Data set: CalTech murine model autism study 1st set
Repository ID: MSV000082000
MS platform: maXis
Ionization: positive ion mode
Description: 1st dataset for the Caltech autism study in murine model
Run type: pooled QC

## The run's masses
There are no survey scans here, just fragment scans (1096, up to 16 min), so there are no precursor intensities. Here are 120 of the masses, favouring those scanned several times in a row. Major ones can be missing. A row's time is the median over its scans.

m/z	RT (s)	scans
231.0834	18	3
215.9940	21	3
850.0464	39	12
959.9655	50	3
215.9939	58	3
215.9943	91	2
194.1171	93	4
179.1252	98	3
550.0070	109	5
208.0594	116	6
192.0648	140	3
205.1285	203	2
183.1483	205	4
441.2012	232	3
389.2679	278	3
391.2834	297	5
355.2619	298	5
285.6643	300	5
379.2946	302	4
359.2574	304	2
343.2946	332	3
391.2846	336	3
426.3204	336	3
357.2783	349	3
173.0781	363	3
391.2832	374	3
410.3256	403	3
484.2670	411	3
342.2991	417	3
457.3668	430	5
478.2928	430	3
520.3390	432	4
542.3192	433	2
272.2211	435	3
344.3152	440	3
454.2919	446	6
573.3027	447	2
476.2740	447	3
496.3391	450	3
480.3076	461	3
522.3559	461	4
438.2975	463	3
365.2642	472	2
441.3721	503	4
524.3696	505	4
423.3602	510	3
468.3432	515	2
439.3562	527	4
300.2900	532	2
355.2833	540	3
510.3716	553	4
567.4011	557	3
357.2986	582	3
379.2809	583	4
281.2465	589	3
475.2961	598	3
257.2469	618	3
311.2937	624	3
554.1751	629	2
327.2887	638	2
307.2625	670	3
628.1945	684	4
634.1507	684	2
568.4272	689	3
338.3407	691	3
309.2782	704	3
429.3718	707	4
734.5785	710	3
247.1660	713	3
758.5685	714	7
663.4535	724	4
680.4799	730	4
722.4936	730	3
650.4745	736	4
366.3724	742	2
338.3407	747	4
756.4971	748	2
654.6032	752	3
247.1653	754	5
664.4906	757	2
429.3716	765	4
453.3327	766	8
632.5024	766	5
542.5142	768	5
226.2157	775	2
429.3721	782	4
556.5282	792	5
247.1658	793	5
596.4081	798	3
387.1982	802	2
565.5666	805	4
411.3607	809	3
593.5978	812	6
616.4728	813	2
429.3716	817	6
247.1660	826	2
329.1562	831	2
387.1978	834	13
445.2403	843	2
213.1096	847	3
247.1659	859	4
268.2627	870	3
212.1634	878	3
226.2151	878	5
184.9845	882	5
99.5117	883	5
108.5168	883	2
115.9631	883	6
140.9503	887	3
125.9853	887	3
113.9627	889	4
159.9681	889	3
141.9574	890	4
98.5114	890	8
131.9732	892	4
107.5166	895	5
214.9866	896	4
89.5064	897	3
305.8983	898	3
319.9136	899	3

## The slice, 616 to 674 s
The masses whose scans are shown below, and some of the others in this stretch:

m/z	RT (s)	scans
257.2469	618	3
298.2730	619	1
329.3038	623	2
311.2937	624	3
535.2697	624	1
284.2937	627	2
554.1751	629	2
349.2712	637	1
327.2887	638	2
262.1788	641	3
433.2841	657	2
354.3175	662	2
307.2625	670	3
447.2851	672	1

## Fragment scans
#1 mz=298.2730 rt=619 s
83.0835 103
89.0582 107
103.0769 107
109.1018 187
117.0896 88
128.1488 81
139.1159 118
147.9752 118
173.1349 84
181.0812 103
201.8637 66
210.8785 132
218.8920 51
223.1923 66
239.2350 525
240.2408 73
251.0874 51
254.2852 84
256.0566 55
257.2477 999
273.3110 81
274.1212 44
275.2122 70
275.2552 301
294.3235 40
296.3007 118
Ion formula C18H36NO2+; adduct and structure open. Confidence 0.96.
Peak formulas, by exact mass:
  257.2477 C16H33O2+ loss of C2H3N
  254.2852 C17H36N+ loss of CO2
  239.2350 C16H31O+ loss of C2H5NO
  117.0896 C6H13O2+
  109.1018 C8H13+

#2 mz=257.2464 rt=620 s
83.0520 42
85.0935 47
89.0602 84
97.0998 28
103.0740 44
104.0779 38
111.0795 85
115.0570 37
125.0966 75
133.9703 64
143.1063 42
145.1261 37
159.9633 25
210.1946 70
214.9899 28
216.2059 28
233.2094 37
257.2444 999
C16H33O2+; most likely C16H32O2 as [M+H]+. No structure assigned.

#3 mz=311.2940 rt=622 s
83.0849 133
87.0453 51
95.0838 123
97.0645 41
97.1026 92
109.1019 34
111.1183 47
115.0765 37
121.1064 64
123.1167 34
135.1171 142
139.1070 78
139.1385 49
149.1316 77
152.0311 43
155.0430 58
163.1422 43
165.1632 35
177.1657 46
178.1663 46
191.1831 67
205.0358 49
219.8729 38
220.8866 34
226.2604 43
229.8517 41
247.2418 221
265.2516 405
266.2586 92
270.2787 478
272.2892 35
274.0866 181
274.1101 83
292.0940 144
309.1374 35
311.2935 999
Ion formula C20H39O2+; adduct and structure open. This scan alone may not settle the call.

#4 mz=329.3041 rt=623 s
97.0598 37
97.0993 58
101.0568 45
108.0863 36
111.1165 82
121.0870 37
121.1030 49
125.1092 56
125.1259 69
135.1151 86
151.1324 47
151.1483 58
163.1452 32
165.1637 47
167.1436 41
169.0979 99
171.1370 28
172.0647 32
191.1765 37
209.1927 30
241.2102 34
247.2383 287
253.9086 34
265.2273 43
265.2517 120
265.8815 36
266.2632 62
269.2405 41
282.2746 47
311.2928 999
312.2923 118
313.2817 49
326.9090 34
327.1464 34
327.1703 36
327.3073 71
C20H41O3+; most likely C20H40O3 as [M+H]+. No structure assigned. Confidence 0.90.
Structure candidates for C20H40O3 [M+H]+, most likely first:
  Glycol stearate, CCCCCCCCCCCCCCCCCC(=O)OCCO (0.10)
  omega-hydroxy-3,7,11,15-tetramethyl-hexadecanoate, CC(CO)CCCC(C)CCCC(C)CCCC(C)CC(=O)O (0.08)
  15-hydroxyicosanoic acid, CCCCCC(O)CCCCCCCCCCCCCC(=O)O (0.05)
  other (0.77)
Peak formulas, by exact mass:
  311.2928 C20H39O2+ loss of H2O
  265.2517 C18H33O+
  167.1436 C11H19O+
  165.1637 C12H21+
  151.1483 C11H19+
  111.1165 C8H15+

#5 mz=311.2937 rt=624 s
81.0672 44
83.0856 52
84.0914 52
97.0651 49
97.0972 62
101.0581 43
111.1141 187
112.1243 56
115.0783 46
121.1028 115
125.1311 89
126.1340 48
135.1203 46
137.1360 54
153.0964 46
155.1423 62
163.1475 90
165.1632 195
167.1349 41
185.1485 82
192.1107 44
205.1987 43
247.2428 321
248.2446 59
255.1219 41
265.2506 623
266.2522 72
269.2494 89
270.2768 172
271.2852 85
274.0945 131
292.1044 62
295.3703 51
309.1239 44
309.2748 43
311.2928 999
Comes out with scan 4, and the two masses fit one molecule, C20H40O3, as [M+H]+ there and [M+H-H2O]+ here. The ion is then C20H39O2+.
Peak formulas, by exact mass:
  311.2928 C20H39O2+ (precursor)
  265.2506 C18H33O+ loss of C2H6O
  247.2428 C18H31+
  165.1632 C12H21+
  163.1475 C12H19+
  155.1423 C10H19O+
  125.1311 C9H17+
  101.0581 C5H9O2+
  97.0651 C6H9O+
  83.0856 C6H11+

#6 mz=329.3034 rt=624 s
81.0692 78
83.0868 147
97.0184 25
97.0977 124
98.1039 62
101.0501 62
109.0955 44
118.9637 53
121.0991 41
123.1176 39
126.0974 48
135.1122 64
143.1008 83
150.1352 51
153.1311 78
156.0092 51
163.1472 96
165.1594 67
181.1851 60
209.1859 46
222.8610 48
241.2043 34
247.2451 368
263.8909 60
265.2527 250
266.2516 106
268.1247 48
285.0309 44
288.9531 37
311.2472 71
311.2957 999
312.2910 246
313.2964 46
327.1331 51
Ion formula C20H41O3+; adduct and structure open. This scan alone may not settle the call.

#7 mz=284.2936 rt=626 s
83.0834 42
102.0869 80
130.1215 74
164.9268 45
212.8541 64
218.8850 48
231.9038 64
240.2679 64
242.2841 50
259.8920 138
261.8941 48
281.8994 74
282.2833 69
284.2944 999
Ion formula probably C18H38NO+.

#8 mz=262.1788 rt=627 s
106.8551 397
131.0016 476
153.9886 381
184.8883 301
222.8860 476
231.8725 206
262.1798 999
Ion formula probably C16H24NO2+. This scan alone may not settle the call.

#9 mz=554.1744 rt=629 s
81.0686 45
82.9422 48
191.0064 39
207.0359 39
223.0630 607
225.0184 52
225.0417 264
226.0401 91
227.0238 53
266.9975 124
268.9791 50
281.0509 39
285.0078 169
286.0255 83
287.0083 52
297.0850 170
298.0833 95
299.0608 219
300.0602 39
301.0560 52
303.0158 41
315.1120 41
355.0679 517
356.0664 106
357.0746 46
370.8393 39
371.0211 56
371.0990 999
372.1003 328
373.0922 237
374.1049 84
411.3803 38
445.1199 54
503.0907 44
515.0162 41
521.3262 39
Reads as siloxane background ion. Confidence 0.95.

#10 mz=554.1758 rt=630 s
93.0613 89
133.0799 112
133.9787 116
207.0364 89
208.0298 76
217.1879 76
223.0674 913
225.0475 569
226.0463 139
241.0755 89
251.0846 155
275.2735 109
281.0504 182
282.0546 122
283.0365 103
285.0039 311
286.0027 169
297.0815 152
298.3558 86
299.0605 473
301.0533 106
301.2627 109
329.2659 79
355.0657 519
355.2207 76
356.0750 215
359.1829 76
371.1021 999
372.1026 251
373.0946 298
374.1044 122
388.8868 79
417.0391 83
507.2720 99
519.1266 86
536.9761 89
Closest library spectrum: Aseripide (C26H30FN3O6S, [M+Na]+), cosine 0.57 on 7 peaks; too weak to name it.

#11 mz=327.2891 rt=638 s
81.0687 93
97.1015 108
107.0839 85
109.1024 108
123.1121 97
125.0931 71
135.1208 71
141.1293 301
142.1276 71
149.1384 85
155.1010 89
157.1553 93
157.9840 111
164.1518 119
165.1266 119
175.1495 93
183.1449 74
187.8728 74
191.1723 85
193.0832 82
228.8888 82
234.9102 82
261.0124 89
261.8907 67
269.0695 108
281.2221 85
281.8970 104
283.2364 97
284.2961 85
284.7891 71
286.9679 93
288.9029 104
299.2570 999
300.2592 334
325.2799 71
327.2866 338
Ion formula probably C20H39O3+.

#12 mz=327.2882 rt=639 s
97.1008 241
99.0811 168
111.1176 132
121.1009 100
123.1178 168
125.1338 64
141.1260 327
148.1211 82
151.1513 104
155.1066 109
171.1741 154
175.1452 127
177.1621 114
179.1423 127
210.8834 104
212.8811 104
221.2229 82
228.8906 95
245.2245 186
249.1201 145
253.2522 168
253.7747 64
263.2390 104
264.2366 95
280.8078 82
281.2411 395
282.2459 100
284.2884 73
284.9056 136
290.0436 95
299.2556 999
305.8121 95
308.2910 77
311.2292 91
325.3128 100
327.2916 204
Ion formula probably C20H39O3+. Confidence 0.83.
Structure candidates for C20H38O3 [M+H]+, most likely first:
  ethyl 8-(3-octyloxiran-2-yl)octanoate, CCCCCCCCC1OC1CCCCCCCC(=O)OCC (0.08)
  ethyl 10-oxooctadecanoate, CCCCCCCCC(=O)CCCCCCCCC(=O)OCC (0.04)
  other (0.88)
Peak formulas, by exact mass:
  327.2916 C20H39O3+ (precursor)
  299.2556 C18H35O3+ loss of C2H4
  253.2522 C17H33O+ loss of C3H6O2
  245.2245 C18H29+
  179.1423 C12H19O+
  177.1621 C13H21+
  171.1741 C11H23O+
  155.1066 C9H15O2+
  141.1260 C9H17O+
  121.1009 C9H13+
  111.1176 C8H15+
  99.0811 C6H11O+
  97.1008 C7H13+

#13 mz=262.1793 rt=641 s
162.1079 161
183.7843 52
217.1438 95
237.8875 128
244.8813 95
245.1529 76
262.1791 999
Ion formula probably C16H24NO2+. This scan alone may not settle the call.

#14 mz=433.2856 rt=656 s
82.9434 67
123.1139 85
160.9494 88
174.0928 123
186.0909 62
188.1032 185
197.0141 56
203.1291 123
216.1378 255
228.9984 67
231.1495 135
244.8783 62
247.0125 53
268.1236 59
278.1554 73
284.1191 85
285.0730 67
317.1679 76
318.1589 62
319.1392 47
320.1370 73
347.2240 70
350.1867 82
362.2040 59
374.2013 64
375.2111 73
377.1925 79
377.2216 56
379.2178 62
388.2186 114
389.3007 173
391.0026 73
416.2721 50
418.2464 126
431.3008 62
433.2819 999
[M+H]+ of C28H36N2O2, probably CCOc1ccc2c(c1)C(C)=CC(C)(C)N2c1cc(OCC)cc2c1NC(C)(C)C=C2C.

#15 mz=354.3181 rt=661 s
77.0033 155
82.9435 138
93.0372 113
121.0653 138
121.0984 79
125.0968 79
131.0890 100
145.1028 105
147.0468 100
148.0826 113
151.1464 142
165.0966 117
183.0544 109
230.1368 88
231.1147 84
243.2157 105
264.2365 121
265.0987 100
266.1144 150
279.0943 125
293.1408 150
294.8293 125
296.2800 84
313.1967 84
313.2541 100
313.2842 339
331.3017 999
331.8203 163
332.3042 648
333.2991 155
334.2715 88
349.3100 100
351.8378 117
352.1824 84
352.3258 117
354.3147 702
Unassigned.

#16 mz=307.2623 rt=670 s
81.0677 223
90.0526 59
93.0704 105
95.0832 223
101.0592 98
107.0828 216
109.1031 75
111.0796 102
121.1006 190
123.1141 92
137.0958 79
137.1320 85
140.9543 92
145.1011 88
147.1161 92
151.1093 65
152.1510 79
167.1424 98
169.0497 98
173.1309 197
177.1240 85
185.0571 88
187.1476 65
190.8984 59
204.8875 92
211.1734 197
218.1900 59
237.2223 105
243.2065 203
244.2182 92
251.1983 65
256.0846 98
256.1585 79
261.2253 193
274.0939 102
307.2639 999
Ion formula C20H35O2+; adduct and structure open. Much of the strong signal is not assigned to this ion.

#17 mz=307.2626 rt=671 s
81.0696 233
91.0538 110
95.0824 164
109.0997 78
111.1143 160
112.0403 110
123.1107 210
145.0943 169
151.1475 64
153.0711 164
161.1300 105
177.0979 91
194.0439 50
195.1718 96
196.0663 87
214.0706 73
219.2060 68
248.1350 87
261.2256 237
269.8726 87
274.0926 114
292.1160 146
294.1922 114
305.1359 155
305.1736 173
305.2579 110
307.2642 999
Ion formula probably C20H35O2+.

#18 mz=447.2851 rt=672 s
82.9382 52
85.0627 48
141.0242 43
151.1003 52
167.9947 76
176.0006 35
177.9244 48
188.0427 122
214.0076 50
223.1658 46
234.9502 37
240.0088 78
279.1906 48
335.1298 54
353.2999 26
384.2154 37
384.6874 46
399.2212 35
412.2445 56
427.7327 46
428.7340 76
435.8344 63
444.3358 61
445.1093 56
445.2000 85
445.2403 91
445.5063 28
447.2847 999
Ion formula C28H40NaO3+; adduct and structure open. Another ion of the same compound would help confirm this.

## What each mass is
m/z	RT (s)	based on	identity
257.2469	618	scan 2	probably C16H32O2 [M+H]+
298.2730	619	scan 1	C18H36NO2+
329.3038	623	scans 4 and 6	probably C20H40O3 [M+H]+
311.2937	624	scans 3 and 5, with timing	probably [M+H-H2O]+ of the molecule that gives 329.3038 (C20H40O3)
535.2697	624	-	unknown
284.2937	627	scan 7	tentatively C18H38NO+
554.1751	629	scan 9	probably a siloxane background ion
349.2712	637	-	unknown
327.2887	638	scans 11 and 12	tentatively C20H39O3+
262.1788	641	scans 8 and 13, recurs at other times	tentatively C16H24NO2+ (perhaps background, or a peak's tail)
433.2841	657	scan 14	likely CCOc1ccc2c(c1)C(C)=CC(C)(C)N2c1cc(OCC)cc2c1NC(C)(C)C=C2C, C28H36N2O2 [M+H]+, usually a lab contaminant
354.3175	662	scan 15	unknown
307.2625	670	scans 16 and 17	probably C20H35O2+ (the spectrum may be mixed)
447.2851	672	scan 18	probably C28H40NaO3+

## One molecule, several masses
- At 623 s, 2 masses probably come from one molecule, C20H40O3: 329.3038 [M+H]+ and 311.2937 [M+H-H2O]+.